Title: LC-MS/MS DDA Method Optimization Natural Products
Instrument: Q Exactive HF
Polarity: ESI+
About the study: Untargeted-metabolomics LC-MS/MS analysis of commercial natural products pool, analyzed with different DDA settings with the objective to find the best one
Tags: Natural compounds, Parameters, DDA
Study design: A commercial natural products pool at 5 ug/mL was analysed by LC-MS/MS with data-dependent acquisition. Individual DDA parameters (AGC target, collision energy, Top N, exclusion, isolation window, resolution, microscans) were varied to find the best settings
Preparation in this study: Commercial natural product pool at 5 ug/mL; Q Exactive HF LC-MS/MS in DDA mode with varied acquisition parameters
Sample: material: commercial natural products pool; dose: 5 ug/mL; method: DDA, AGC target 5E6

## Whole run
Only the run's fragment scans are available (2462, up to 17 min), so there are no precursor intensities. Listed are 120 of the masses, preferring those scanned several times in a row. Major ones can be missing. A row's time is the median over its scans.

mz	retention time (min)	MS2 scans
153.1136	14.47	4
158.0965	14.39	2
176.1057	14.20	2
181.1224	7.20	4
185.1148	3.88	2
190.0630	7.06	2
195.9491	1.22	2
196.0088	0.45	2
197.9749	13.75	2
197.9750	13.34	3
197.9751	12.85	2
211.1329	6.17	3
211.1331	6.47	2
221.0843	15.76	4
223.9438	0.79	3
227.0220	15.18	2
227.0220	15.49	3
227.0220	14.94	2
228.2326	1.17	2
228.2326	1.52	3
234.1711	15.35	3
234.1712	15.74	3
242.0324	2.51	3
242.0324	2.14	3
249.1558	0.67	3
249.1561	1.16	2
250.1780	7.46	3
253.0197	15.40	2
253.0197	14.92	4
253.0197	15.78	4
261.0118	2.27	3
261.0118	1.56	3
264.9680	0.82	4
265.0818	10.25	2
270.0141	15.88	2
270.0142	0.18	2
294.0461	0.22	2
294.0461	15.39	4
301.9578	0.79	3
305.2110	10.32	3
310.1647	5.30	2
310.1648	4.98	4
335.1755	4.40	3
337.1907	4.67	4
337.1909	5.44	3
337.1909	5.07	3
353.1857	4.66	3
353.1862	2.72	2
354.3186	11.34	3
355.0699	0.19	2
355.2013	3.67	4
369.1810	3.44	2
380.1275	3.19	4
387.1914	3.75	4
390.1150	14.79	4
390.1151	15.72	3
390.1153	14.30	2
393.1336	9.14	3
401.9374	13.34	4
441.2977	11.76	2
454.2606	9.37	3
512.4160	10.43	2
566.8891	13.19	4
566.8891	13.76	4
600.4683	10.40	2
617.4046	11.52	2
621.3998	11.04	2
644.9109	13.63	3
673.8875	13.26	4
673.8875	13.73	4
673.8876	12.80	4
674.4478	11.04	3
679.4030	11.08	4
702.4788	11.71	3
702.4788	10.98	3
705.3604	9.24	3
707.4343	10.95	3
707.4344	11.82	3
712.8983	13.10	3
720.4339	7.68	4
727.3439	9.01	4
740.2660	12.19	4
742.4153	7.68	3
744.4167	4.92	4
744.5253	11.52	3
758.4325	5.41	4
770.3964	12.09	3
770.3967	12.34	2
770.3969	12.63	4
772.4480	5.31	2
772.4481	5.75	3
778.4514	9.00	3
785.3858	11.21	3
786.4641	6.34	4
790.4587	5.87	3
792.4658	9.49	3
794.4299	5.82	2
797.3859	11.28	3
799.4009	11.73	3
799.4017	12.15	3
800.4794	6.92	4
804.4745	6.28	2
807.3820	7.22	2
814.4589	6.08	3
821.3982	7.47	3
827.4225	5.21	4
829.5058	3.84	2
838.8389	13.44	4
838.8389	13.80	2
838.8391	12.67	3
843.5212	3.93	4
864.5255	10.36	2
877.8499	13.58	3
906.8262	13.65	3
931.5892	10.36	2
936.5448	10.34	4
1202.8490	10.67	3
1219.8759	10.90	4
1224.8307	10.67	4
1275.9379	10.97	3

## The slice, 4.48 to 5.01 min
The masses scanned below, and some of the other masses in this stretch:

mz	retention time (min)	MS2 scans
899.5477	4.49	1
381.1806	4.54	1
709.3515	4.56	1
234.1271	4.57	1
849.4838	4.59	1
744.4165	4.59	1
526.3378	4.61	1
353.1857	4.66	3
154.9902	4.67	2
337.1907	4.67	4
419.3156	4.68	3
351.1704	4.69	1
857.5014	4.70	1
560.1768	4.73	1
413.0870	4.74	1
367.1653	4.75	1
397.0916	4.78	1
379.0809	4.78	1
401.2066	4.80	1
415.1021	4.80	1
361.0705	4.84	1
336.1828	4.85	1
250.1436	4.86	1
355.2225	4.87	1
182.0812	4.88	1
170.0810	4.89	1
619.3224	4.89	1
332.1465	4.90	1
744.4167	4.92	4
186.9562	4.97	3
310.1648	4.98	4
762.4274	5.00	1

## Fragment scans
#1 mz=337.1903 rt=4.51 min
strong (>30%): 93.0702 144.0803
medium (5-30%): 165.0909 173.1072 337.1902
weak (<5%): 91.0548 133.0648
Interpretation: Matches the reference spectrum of Catharanthine. Formula C21H24N2O2, ion [M+H]+, structure CCC1=CC2CN3CCc4c([nH]c5ccccc45)C(C(=O)OC)(C2)C13.
Peak formulas, by exact mass: 91.0548: C7H7+; 93.0702: C7H9+; 133.0648: C9H9O+; 144.0803: C10H10N+; 165.0909: C10H13O2+; 173.1072: C11H13N2+; 337.1902: C21H25N2O2+ precursor

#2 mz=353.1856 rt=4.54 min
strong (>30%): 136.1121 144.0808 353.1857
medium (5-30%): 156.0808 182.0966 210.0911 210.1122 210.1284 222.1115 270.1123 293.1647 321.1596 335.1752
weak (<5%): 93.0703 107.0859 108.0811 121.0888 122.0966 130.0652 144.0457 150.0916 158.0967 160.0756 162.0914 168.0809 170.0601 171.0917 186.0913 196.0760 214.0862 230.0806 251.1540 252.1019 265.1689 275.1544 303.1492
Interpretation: Likely formula C21H24N2O3 ([M+H]+, ion C21H25N2O3+). Confidence 0.94.
Chance of each structure for C21H24N2O3 [M+H]+: 1,2-didehydro-3-hydroxy-2,3-dihydrotabersonine, CCC12C=CCN3CCC4(C(=Nc5ccccc54)C(O)(C(=O)OC)C1)C32 38%; CCC1=CC2CN3CCC4(O)C(=Nc5ccccc54)C(C(=O)OC)(C2)C13 5%; CCC12C=CCN3CCc4c([nH]c5ccccc45)C(C(=O)OC)(C1)OC32 4%; other 53%
Peak formulas, by exact mass: 108.0811: C7H10N+; 122.0966: C8H12N+; 136.1121: C9H14N+; 144.0808: C10H10N+; 156.0808: C11H10N+; 160.0756: C10H10NO+; 168.0809: C12H10N+; 170.0601: C11H8NO+; 171.0917: C11H11N2+; 182.0966: C13H12N+; 186.0913: C12H12NO+; 210.0911: C14H12NO+; 210.1122: C11H16NO3+; 210.1284: C15H16N+; 214.0862: C13H12NO2+; 251.1540: C17H19N2+; 252.1019: C16H14NO2+; 270.1123: C16H16NO3+ (loss of C5H9N); 275.1544: C19H19N2+ (loss of C2H6O3); 293.1647: C19H21N2O+ (loss of C2H4O2); 303.1492: C20H19N2O+; 321.1596: C20H21N2O2+ (loss of CH4O); 335.1752: C21H23N2O2+ (loss of H2O); 353.1857: C21H25N2O3+ precursor

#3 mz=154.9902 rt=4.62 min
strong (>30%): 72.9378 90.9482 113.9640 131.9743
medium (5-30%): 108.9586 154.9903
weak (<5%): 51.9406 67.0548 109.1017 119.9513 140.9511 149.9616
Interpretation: Reads as inorganic or metal-containing ion. Confidence 0.80.

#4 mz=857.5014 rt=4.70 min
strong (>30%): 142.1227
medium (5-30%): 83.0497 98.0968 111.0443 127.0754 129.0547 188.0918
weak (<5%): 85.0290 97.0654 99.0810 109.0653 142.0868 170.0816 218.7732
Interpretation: Ion formula probably C43H73N2O15+. Confidence 0.74. Class: Organooxygen compounds.
Peak formulas, by exact mass: 83.0497: C5H7O+; 98.0968: C6H12N+; 111.0443: C6H7O2+; 127.0754: C7H11O2+; 129.0547: C6H9O3+; 142.1227: C8H16NO+; 188.0918: C8H14NO4+

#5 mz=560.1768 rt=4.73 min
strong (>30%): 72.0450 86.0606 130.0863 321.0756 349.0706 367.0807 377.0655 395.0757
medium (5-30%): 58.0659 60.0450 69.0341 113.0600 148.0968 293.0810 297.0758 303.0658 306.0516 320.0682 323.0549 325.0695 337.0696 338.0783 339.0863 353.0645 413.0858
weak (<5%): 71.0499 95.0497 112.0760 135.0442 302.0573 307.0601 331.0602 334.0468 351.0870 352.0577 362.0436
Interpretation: [M+H]+ of C27H29NO12; a weak lead is COc1cccc2c1C(=O)c1c(O)c3c(c(O)c1C2=O)CC(O)(C(=O)C(O)O)CC3OC1CC(N)C(O)C(C)O1 or something close to it. Confidence 0.52.
Chance of each structure for C27H29NO12 [M+H]+: COc1cccc2c1C(=O)c1c(O)c3c(c(O)c1C2=O)CC(O)(C(=O)C(O)O)CC3OC1CC(N)C(O)C(C)O1 23%; COc1cccc2c1C(=O)c1c(O)c3c(c(O)c1C2=O)CC(O)(C(=O)CO)CC3(O)OC1CC(N)C(O)C(C)O1 4%; other 73%
Peak formulas, by exact mass: 58.0659: C3H8N+; 60.0450: C2H6NO+; 69.0341: C4H5O+; 71.0499: C4H7O+; 72.0450: C3H6NO+; 86.0606: C4H8NO+; 95.0497: C6H7O+; 112.0760: C6H10NO+; 113.0600: C6H9O2+; 130.0863: C6H12NO2+; 148.0968: C6H14NO3+; 293.0810: C18H13O4+; 297.0758: C17H13O5+; 303.0658: C19H11O4+; 321.0756: C19H13O5+; 323.0549: C18H11O6+; 339.0863: C19H15O6+; 349.0706: C20H13O6+; 367.0807: C20H15O7+; 395.0757: C21H15O8+; 413.0858: C21H17O9+

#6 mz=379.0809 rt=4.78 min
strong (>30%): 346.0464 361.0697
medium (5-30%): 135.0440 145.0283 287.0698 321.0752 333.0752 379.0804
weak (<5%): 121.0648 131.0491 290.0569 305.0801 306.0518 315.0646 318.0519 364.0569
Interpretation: Likely formula C21H14O7 ([M+H]+, ion C21H15O7+).

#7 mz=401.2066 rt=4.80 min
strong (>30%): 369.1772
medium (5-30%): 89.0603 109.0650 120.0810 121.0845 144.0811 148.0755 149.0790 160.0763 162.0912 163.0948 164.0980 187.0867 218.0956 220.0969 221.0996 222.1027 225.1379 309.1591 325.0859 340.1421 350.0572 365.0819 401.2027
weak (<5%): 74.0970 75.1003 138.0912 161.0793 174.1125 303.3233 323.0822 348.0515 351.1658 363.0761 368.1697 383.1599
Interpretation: Composition C22H29N2O5+; not identified further. A better scan would help confirm this.

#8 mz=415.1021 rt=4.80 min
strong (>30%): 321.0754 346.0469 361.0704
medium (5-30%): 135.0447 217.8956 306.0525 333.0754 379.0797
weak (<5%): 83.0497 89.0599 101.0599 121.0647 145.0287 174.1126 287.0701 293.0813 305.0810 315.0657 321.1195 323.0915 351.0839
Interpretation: Composition C21H19O9+; not identified further. Confidence 0.99. Class: Naphthacenes.
Peak formulas, by exact mass: 89.0599: C4H9O2+; 135.0447: C8H7O2+; 306.0525: C18H10O5+•; 321.0754: C19H13O5+ (loss of C2H6O4); 333.0754: C20H13O5+; 361.0704: C21H13O6+ (loss of 3 H2O)

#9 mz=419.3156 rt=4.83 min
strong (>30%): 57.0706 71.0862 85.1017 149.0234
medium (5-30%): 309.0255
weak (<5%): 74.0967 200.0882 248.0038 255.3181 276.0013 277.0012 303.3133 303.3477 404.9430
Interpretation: Likely formula C26H42O4 ([M+H]+, ion C26H43O4+). Confidence 0.97. Class: Benzene and substituted derivatives.
Peak formulas, by exact mass: 57.0706: C4H9+; 71.0862: C5H11+; 85.1017: C6H13+; 149.0234: C8H5O3+

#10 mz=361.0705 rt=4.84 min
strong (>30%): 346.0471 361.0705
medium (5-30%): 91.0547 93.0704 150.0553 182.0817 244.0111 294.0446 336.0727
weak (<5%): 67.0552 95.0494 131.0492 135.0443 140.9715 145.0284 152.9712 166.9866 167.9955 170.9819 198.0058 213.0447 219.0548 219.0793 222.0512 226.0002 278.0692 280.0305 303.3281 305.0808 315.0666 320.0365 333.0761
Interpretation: Comes out with scan 6, and together they fit one molecule, C21H14O7, as [M+H]+ there and [M+H-H2O]+ here. The ion is then C21H13O6+.
Peak formulas, by exact mass: 145.0284: C9H5O2+; 333.0761: C20H13O5+ (loss of CO); 361.0705: C21H13O6+ precursor

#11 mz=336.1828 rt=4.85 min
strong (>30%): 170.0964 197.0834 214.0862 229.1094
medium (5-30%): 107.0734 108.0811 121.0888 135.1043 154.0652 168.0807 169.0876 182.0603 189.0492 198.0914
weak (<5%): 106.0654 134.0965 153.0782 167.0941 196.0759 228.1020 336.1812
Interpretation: Small ions: 170.0964 C12H12N+, 108.0811 C7H10N+. No formula scored well. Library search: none.

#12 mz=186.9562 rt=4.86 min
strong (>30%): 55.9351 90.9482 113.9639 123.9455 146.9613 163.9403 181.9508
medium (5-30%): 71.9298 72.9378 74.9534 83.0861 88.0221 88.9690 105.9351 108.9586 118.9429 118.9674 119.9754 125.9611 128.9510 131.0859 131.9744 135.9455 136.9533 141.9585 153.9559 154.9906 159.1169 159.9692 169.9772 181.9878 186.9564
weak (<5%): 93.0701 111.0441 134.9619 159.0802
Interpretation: Reads as inorganic or metal-containing ion. Confidence 0.80.

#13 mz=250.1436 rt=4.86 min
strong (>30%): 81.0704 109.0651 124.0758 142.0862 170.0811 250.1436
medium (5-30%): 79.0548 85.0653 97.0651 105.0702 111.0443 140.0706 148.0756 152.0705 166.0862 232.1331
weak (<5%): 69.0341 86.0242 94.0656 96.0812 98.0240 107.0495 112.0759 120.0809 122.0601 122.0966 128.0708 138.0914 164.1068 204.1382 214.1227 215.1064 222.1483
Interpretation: Composition C14H20NO3+; not identified further. Confidence 1.00.
Peak formulas, by exact mass: 79.0548: C6H7+; 81.0704: C6H9+; 85.0653: C5H9O+; 97.0651: C6H9O+; 105.0702: C8H9+; 109.0651: C7H9O+; 111.0443: C6H7O2+; 124.0758: C7H10NO+; 138.0914: C8H12NO+; 140.0706: C7H10NO2+; 142.0862: C7H12NO2+; 148.0756: C9H10NO+; 152.0705: C8H10NO2+ (loss of C6H10O); 166.0862: C9H12NO2+ (loss of C5H8O); 170.0811: C8H12NO3+ (loss of C6H8); 232.1331: C14H18NO2+ (loss of H2O); 250.1436: C14H20NO3+ precursor

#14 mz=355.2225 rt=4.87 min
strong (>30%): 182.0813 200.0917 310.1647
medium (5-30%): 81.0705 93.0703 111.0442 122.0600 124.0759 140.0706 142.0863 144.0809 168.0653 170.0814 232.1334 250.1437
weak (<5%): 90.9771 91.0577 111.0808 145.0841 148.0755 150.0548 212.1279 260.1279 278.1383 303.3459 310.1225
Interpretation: Precursor loses C2H7N to 310.1647. Candidate ion formulas, none certain: C18H31N2O5+, score 0.71. The first would be C18H30N2O5 as [M+H]+. Under C18H31N2O5+: assigned ions: 310.1647 C16H24NO5+, 278.1383 C15H20NO4+, 250.1437 C14H20NO3+, 212.1279 C11H18NO3+, 200.0917 C9H14NO4+, 182.0813 C9H12NO3+, 170.0814 C8H12NO3+, 168.0653 C8H10NO3+, 144.0809 C10H10N+, 142.0863 C7H12NO2+, 140.0706 C7H10NO2+, 124.0759 C7H10NO+, 122.0600 C7H8NO+, 111.0442 C6H7O2+, 93.0703 C7H9+, 81.0705 C6H9+. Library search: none.

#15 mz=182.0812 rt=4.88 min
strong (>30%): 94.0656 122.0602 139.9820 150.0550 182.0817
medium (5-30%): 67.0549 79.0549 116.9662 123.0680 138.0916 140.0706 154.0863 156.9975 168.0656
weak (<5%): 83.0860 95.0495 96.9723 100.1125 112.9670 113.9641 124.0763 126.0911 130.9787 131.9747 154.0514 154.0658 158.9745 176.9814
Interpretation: Composition C9H12NO3+; not identified further. Confidence 0.99.
Peak formulas, by exact mass: 67.0549: C5H7+; 79.0549: C6H7+; 94.0656: C6H8N+ (loss of C3H4O3); 122.0602: C7H8NO+ (loss of C2H4O2); 123.0680: C7H9NO+•; 124.0763: C7H10NO+ (loss of C2H2O2); 138.0916: C8H12NO+ (loss of CO2); 140.0706: C7H10NO2+ (loss of C2H2O); 150.0550: C8H8NO2+ (loss of CH4O); 154.0863: C8H12NO2+ (loss of CO); 168.0656: C8H10NO3+ (loss of CH2); 182.0817: C9H12NO3+ precursor

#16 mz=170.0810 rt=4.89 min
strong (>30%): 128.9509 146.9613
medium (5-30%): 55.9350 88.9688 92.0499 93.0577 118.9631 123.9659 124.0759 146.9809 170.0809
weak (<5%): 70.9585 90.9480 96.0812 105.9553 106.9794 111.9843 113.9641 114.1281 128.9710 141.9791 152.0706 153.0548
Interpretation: Composition C8H12NO3+; not identified further. A better scan would help confirm this. Some main peaks are unassigned, so the spectrum may be mixed.

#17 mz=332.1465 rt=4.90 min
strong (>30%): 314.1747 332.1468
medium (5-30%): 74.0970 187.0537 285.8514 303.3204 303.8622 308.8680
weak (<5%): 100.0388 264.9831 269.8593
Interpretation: Composition C16H23NNaO5+; not identified further. Another ion of the same compound would help confirm this. Some main peaks are unassigned, so the spectrum may be mixed.

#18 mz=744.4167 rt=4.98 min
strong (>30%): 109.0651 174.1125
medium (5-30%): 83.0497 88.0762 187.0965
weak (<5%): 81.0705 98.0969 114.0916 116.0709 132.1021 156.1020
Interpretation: [M+H]+ of C37H61NO14; best candidate, uncertain: Leucomycin A9, COC1C(O)CC(=O)OC(C)CC=CC=CC(O)C(C)CC(CC=O)C1OC1OC(C)C(OC2CC(C)(O)C(OC(C)=O)C(C)O2)C(N(C)C)C1O. Confidence 0.69. Class: Organooxygen compounds.
Chance of each structure for C37H61NO14 [M+H]+: Leucomycin A9, COC1C(O)CC(=O)OC(C)CC=CC=CC(O)C(C)CC(CC=O)C1OC1OC(C)C(OC2CC(C)(O)C(OC(C)=O)C(C)O2)C(N(C)C)C1O 69%; COC1C(OC(C)=O)CC(=O)OC(C)CC=CC=CC(O)C(C)CC(CC=O)C1OC1OC(C)C(OC2CC(C)(O)C(O)C(C)O2)C(N(C)C)C1O 4%; other 27%
Peak formulas, by exact mass: 83.0497: C5H7O+; 88.0762: C4H10NO+; 109.0651: C7H9O+; 116.0709: C5H10NO2+; 156.1020: C8H14NO2+; 174.1125: C8H16NO3+; 187.0965: C9H15O4+

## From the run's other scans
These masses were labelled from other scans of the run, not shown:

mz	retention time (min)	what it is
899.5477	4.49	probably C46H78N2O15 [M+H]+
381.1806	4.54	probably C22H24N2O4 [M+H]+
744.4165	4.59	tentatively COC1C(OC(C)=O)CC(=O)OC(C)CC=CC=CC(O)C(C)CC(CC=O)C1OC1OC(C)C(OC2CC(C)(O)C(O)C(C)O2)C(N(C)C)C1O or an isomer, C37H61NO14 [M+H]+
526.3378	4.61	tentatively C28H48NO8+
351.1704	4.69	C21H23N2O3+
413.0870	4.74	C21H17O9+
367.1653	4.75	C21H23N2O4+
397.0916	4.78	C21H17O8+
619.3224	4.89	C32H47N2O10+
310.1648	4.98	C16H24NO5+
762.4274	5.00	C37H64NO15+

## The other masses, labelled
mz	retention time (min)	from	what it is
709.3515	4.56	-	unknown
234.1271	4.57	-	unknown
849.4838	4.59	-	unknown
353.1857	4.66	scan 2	probably C21H24N2O3 [M+H]+
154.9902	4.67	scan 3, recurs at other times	probably an inorganic or metal-containing ion (perhaps background, or a peak's tail)
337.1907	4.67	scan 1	putatively Catharanthine, C21H24N2O2 [M+H]+
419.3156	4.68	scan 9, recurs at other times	probably C26H42O4 [M+H]+ (perhaps background, or a peak's tail)
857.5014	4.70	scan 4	tentatively C43H73N2O15+
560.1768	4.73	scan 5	tentatively COc1cccc2c1C(=O)c1c(O)c3c(c(O)c1C2=O)CC(O)(C(=O)C(O)O)CC3OC1CC(N)C(O)C(C)O1 or an isomer, C27H29NO12 [M+H]+
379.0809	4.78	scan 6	probably C21H14O7 [M+H]+
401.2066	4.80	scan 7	probably C22H29N2O5+
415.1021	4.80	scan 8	C21H19O9+
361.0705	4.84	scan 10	probably C21H13O6+
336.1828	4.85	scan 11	unknown
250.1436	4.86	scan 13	C14H20NO3+
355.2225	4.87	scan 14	unknown
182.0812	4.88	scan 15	C9H12NO3+
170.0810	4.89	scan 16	probably C8H12NO3+ (the spectrum may be mixed)
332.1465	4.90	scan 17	probably C16H23NNaO5+ (the spectrum may be mixed)
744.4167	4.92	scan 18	tentatively Leucomycin A9, C37H61NO14 [M+H]+
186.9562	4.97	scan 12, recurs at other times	probably an inorganic or metal-containing ion (perhaps background, or a peak's tail)